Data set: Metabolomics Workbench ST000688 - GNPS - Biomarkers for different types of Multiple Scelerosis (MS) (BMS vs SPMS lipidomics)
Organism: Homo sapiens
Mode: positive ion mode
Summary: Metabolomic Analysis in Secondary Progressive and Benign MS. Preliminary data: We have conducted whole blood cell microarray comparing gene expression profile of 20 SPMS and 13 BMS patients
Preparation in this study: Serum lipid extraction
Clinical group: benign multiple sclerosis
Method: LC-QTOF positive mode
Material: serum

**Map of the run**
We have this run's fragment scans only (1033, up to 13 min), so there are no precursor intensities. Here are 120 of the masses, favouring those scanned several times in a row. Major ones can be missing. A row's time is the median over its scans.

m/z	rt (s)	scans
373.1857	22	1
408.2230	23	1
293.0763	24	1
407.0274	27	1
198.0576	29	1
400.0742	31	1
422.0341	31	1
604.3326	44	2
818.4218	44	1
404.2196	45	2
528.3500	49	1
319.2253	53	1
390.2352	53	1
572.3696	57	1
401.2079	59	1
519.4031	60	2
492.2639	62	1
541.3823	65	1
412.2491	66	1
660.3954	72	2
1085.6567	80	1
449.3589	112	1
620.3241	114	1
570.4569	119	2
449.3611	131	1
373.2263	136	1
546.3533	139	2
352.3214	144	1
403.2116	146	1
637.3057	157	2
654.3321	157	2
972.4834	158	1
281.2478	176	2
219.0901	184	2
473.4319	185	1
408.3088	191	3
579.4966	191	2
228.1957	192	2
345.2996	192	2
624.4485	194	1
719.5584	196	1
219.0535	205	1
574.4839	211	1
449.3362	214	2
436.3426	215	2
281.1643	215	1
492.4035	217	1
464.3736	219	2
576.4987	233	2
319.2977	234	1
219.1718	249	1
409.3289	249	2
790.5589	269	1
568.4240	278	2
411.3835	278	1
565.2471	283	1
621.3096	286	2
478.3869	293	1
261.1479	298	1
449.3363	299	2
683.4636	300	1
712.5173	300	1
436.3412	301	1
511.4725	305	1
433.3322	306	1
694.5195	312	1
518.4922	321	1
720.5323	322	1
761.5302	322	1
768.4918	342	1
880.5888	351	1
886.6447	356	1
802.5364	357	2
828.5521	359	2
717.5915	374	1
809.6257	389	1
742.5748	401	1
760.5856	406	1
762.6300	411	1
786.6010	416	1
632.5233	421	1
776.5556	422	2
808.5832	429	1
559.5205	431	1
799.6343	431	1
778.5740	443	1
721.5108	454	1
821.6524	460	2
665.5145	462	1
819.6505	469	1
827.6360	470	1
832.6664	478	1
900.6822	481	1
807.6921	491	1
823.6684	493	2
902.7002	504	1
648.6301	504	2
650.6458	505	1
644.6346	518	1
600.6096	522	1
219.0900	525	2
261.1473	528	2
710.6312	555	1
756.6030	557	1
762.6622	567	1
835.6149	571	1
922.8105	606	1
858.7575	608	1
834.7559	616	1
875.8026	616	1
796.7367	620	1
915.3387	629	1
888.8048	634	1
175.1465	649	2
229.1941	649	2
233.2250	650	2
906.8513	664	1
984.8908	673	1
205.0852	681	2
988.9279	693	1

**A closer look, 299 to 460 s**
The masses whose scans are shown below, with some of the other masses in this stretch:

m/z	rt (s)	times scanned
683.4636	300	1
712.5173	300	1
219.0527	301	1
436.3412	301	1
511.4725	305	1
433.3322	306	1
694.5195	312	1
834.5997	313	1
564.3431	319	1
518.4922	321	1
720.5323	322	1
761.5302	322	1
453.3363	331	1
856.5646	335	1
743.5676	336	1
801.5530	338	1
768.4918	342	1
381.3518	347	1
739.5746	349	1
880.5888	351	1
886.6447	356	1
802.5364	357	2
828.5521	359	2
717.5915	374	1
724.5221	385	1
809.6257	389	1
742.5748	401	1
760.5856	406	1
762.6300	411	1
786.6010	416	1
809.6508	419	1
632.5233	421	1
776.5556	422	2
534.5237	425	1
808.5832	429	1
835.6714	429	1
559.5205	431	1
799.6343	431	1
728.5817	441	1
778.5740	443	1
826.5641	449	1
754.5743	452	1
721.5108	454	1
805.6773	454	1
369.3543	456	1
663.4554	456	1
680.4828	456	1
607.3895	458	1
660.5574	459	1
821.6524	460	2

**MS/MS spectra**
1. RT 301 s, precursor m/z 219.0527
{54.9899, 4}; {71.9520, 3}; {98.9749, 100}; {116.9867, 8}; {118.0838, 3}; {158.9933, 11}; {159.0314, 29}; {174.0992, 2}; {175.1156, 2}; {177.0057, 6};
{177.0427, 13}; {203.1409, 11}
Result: Reads as metal adduct ion.

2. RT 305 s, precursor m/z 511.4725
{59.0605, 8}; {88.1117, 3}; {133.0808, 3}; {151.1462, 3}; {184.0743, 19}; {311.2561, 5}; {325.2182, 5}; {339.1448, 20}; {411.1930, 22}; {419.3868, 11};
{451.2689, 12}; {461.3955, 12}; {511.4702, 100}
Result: By mass alone: 88.1117 C5H14N+, 59.0605 C2H7N2+.

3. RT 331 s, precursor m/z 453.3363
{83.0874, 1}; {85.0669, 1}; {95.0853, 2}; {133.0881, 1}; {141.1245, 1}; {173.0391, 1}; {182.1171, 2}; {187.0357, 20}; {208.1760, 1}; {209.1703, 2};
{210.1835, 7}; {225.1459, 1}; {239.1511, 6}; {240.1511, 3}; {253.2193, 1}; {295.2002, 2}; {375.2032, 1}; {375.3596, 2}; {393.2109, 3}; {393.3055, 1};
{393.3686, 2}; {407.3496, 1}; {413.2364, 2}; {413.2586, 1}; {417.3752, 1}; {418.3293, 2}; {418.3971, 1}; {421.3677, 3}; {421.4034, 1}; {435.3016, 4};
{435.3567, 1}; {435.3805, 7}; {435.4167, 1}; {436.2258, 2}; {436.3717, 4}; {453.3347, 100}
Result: Ion formula probably C30H45O3+. This spectrum alone may not be enough to confirm it.

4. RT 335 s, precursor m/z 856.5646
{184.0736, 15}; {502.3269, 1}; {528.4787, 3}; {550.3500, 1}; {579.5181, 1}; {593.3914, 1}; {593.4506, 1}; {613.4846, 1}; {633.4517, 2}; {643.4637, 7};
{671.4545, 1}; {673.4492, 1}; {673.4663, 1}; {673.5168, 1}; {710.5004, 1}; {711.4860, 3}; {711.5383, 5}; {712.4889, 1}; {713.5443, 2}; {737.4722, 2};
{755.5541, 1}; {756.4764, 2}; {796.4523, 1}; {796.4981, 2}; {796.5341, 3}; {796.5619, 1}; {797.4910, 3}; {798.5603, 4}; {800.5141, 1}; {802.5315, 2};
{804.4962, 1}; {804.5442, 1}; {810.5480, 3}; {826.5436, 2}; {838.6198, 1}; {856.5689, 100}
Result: Precursor loses 3 H2O to 802.5315, C3H9N to 797.4910.

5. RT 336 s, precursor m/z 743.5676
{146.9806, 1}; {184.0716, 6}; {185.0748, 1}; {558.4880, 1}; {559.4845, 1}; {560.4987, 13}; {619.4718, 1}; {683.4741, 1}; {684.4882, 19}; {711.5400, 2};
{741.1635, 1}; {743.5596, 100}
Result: Precursor loses CH4O to 711.5400, C3H9N to 684.4882.

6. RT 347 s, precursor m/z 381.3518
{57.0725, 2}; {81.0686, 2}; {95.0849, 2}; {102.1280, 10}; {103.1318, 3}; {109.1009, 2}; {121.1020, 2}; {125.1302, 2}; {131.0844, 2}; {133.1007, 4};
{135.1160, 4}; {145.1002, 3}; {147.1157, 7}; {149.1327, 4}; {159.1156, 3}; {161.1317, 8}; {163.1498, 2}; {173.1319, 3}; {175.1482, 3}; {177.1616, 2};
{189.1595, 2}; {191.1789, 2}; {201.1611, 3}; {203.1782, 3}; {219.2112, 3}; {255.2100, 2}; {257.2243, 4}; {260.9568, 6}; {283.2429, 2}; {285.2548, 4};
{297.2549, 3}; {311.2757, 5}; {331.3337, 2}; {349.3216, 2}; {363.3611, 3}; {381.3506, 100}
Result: Ion formula probably C28H45+.
Chance of each structure for C28H44 [M+H]+: C=C(CCC(C)C1CCC2C3CC=C4C=CCCC4(C)C3CCC12C)C(C)C: 0.16; C=C(C)CCC(=C)C1(C)CCC2C3CC=C4CC(C)CCC4(C)C3CCC21C: 0.10; CC=C(CCC(C)C12CCCC1C1CC=C3C=CCCC3(C)C1CC2)C(C)C: 0.04; none of these: 0.70
Fragment ions: m/z 381.3506 C28H45+ precursor; m/z 331.3337 C24H43+ loss of C4H2; m/z 297.2549 C22H33+ loss of C6H12; m/z 283.2429 C21H31+ loss of C7H14; m/z 257.2243 C19H29+; m/z 255.2100 C19H27+; m/z 219.2112 C16H27+; m/z 203.1782 C15H23+; m/z 191.1789 C14H23+; m/z 175.1482 C13H19+; m/z 173.1319 C13H17+; m/z 161.1317 C12H17+; m/z 159.1156 C12H15+; m/z 149.1327 C11H17+; m/z 147.1157 C11H15+; m/z 145.1002 C11H13+; m/z 135.1160 C10H15+; m/z 133.1007 C10H13+; m/z 131.0844 C10H11+; m/z 121.1020 C9H13+; m/z 109.1009 C8H13+; m/z 95.0849 C7H11+; m/z 81.0686 C6H9+

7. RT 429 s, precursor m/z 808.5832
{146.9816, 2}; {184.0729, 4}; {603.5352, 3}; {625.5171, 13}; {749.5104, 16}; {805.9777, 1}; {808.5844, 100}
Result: Ion formula probably C44H84NNaO8P+.
Fragment ions: m/z 808.5844 C44H84NNaO8P+ precursor; m/z 749.5104 C41H75NaO8P+ loss of C3H9N; m/z 146.9816 C2H5NaO4P+

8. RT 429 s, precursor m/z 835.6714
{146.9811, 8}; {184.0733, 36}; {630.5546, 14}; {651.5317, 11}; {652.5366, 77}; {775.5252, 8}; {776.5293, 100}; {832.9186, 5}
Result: Ion formula probably C49H92N2O6P+.

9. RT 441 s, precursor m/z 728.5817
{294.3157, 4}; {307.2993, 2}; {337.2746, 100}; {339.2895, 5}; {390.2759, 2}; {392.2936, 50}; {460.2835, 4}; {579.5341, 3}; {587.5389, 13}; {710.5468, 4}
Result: Formula candidates: C45H78NO6+ 0.46.

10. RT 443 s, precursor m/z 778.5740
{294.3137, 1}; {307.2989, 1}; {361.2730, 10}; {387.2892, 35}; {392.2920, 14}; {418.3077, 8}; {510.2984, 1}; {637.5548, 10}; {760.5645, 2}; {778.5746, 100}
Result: Tentatively the lipid PE O-40:6 (C45H80NO7P, [M+H]+).
Fragment ions: m/z 778.5746 C45H81NO7P+ precursor; m/z 760.5645 C45H79NO6P+ loss of H2O; m/z 637.5548 C43H73O3+; m/z 510.2984 C27H45NO6P+; m/z 387.2892 C25H39O3+; m/z 361.2730 C23H37O3+

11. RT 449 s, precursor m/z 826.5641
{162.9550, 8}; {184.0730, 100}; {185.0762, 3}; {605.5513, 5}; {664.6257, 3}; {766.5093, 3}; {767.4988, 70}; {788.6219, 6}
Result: Ion formula probably C45H81NO10P+. A better scan would help confirm this.
Chance of each structure for C45H80NO10P [M+H]+: CCCCCCCCCCCCCCCCC(=O)OCC(COP(=O)([O-])OCC[N+](C)(C)C)OC(=O)CCCC=CCC1C=CC(=O)C1C=CC(O)CCCCC: 0.08; CCCCCCCCCCCCCCCCC(=O)OC(COC(=O)CCCC=CCC1C=CC(=O)C1C=CC(O)CCCCC)COP(=O)([O-])OCC[N+](C)(C)C: 0.04; none of these: 0.88
Fragment ions: m/z 605.5513 C39H73O4+; m/z 184.0730 C5H15NO4P+

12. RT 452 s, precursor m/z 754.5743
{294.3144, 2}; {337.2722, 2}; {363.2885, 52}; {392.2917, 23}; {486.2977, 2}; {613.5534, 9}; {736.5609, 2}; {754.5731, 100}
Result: Tentatively the lipid PE O-38:4 (C43H80NO7P, [M+H]+).
Fragment ions: m/z 754.5731 C43H81NO7P+ precursor; m/z 613.5534 C41H73O3+; m/z 363.2885 C23H39O3+

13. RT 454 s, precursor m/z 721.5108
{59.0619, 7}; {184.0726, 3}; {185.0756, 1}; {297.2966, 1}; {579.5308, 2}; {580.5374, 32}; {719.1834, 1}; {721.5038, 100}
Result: Ion formula probably C44H70N2O4P+. Another ion of the same compound would help confirm this.

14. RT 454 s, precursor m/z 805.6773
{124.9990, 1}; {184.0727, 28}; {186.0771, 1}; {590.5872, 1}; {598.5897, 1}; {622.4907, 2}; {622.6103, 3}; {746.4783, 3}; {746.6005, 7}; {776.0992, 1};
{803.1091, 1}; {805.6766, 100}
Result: Probably SM 40:0;O3, C45H93N2O7P, as [M+H]+. A better scan would help confirm this.
Fragment ions: m/z 805.6766 C45H94N2O7P+ precursor; m/z 746.6005 C42H85NO7P+ loss of C3H9N; m/z 622.6103 C40H80NO3+; m/z 184.0727 C5H15NO4P+

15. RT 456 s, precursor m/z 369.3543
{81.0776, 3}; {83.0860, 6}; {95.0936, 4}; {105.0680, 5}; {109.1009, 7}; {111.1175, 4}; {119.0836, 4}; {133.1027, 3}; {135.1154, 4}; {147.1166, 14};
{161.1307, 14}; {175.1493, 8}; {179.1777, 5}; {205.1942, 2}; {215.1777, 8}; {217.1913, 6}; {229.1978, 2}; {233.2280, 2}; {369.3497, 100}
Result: Ion formula probably C27H45+. A better scan would help confirm this.

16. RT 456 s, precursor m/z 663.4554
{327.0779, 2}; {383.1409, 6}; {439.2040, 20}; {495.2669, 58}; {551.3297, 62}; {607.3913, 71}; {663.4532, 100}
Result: Putatively Tris(2,4-di-tert-butylphenyl)phosphate (C42H63O4P, [M+H]+): CC(C)(C)c1ccc(OP(=O)(Oc2ccc(C(C)(C)C)cc2C(C)(C)C)Oc2ccc(C(C)(C)C)cc2C(C)(C)C)c(C(C)(C)C)c1.
Fragment ions: m/z 663.4532 C42H64O4P+ precursor; m/z 607.3913 C38H56O4P+ loss of C4H8; m/z 551.3297 C34H48O4P+; m/z 495.2669 C30H40O4P+; m/z 439.2040 C26H32O4P+; m/z 383.1409 C22H24O4P+

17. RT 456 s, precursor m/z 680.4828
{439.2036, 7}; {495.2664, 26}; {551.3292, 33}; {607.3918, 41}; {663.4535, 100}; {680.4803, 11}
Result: Appears at about the same time as scan 16, and together they fit one molecule, C42H63O4P, as [M+H]+ there and [M+NH4]+ here. [M+NH4]+ of C42H63O4P, probably Tris(2,4-di-tert-butylphenyl)phosphate, CC(C)(C)c1ccc(OP(=O)(Oc2ccc(C(C)(C)C)cc2C(C)(C)C)Oc2ccc(C(C)(C)C)cc2C(C)(C)C)c(C(C)(C)C)c1.
Chance of each structure for C42H63O4P [M+NH4]+: Tris(2,4-di-tert-butylphenyl)phosphate, CC(C)(C)c1ccc(OP(=O)(Oc2ccc(C(C)(C)C)cc2C(C)(C)C)Oc2ccc(C(C)(C)C)cc2C(C)(C)C)c(C(C)(C)C)c1: 0.73; tris(3,5-ditert-butylphenyl) phosphate, CC(C)(C)c1cc(OP(=O)(Oc2cc(C(C)(C)C)cc(C(C)(C)C)c2)Oc2cc(C(C)(C)C)cc(C(C)(C)C)c2)cc(C(C)(C)C)c1: 0.04; none of these: 0.23
Fragment ions: m/z 680.4803 C42H67NO4P+ precursor; m/z 663.4535 C42H64O4P+ loss of NH3; m/z 607.3918 C38H56O4P+ loss of C4H11N; m/z 551.3292 C34H48O4P+; m/z 495.2664 C30H40O4P+; m/z 439.2036 C26H32O4P+

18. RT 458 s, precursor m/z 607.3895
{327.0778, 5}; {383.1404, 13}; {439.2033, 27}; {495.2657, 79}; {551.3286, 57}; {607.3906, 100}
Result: Ion C38H56O4P+, likely [M+H]+ of C38H55O4P; structure open.
Chance of each structure for C38H55O4P [M+H]+: CC(C)(C)c1ccc(OP(=O)(Oc2ccc(C(C)(C)C)cc2C(C)(C)C)Oc2ccc(C(C)(C)C)cc2C(C)(C)C)cc1 (in silico): 0.16; (2-tert-butylphenyl) bis(2,4-ditert-butylphenyl) phosphate, CC(C)(C)c1ccc(OP(=O)(Oc2ccccc2C(C)(C)C)Oc2ccc(C(C)(C)C)cc2C(C)(C)C)c(C(C)(C)C)c1: 0.04; none of these: 0.80
Fragment ions: m/z 607.3906 C38H56O4P+ precursor; m/z 551.3286 C34H48O4P+ loss of C4H8; m/z 495.2657 C30H40O4P+; m/z 439.2033 C26H32O4P+; m/z 383.1404 C22H24O4P+

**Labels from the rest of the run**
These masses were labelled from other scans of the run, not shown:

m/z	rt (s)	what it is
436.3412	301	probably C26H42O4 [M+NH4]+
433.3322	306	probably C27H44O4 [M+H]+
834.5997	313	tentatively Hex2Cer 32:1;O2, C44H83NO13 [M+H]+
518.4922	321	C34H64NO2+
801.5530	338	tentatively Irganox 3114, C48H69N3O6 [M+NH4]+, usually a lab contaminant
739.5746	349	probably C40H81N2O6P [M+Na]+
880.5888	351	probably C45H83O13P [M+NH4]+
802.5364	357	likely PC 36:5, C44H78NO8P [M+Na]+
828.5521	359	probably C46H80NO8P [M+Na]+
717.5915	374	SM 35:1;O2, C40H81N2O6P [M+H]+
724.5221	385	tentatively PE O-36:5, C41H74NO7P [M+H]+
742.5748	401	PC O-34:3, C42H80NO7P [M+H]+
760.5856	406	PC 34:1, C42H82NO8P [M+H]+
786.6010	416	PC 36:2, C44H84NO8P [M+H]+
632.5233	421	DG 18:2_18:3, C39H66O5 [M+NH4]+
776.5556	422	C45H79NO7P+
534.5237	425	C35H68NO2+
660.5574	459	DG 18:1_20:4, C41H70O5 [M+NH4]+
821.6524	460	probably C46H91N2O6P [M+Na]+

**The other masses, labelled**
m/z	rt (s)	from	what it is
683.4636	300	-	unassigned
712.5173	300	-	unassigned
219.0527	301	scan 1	probably a metal adduct ion
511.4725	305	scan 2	unassigned
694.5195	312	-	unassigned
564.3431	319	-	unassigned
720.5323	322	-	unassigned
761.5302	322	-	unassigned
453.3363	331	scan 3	tentatively C30H45O3+
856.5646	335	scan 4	unassigned
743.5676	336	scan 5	unassigned
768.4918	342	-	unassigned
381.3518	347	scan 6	tentatively C28H45+
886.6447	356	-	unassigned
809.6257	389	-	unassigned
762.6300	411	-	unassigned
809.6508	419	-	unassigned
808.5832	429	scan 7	tentatively C44H84NNaO8P+
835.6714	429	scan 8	tentatively C49H92N2O6P+
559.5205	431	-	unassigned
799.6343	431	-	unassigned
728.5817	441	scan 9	unassigned
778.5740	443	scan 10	tentatively PE O-40:6, C45H80NO7P [M+H]+
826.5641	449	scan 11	tentatively C45H81NO10P+
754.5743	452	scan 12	tentatively PE O-38:4, C43H80NO7P [M+H]+
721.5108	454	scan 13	tentatively C44H70N2O4P+
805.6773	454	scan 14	likely SM 40:0;O3, C45H93N2O7P [M+H]+
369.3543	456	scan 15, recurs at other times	tentatively C27H45+ (perhaps background, or a peak's tail)
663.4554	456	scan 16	putatively Tris(2,4-di-tert-butylphenyl)phosphate, C42H63O4P [M+H]+, usually a lab contaminant
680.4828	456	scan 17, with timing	probably [M+NH4]+ of the molecule that gives 663.4554 (putatively Tris(2,4-di-tert-butylphenyl)phosphate), usually a lab contaminant
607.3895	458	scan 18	probably C38H55O4P [M+H]+

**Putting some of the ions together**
- At 456 s, 2 masses probably come from one molecule, putatively Tris(2,4-di-tert-butylphenyl)phosphate (C42H63O4P), usually a lab contaminant: 663.4554 [M+H]+ and 680.4828 [M+NH4]+.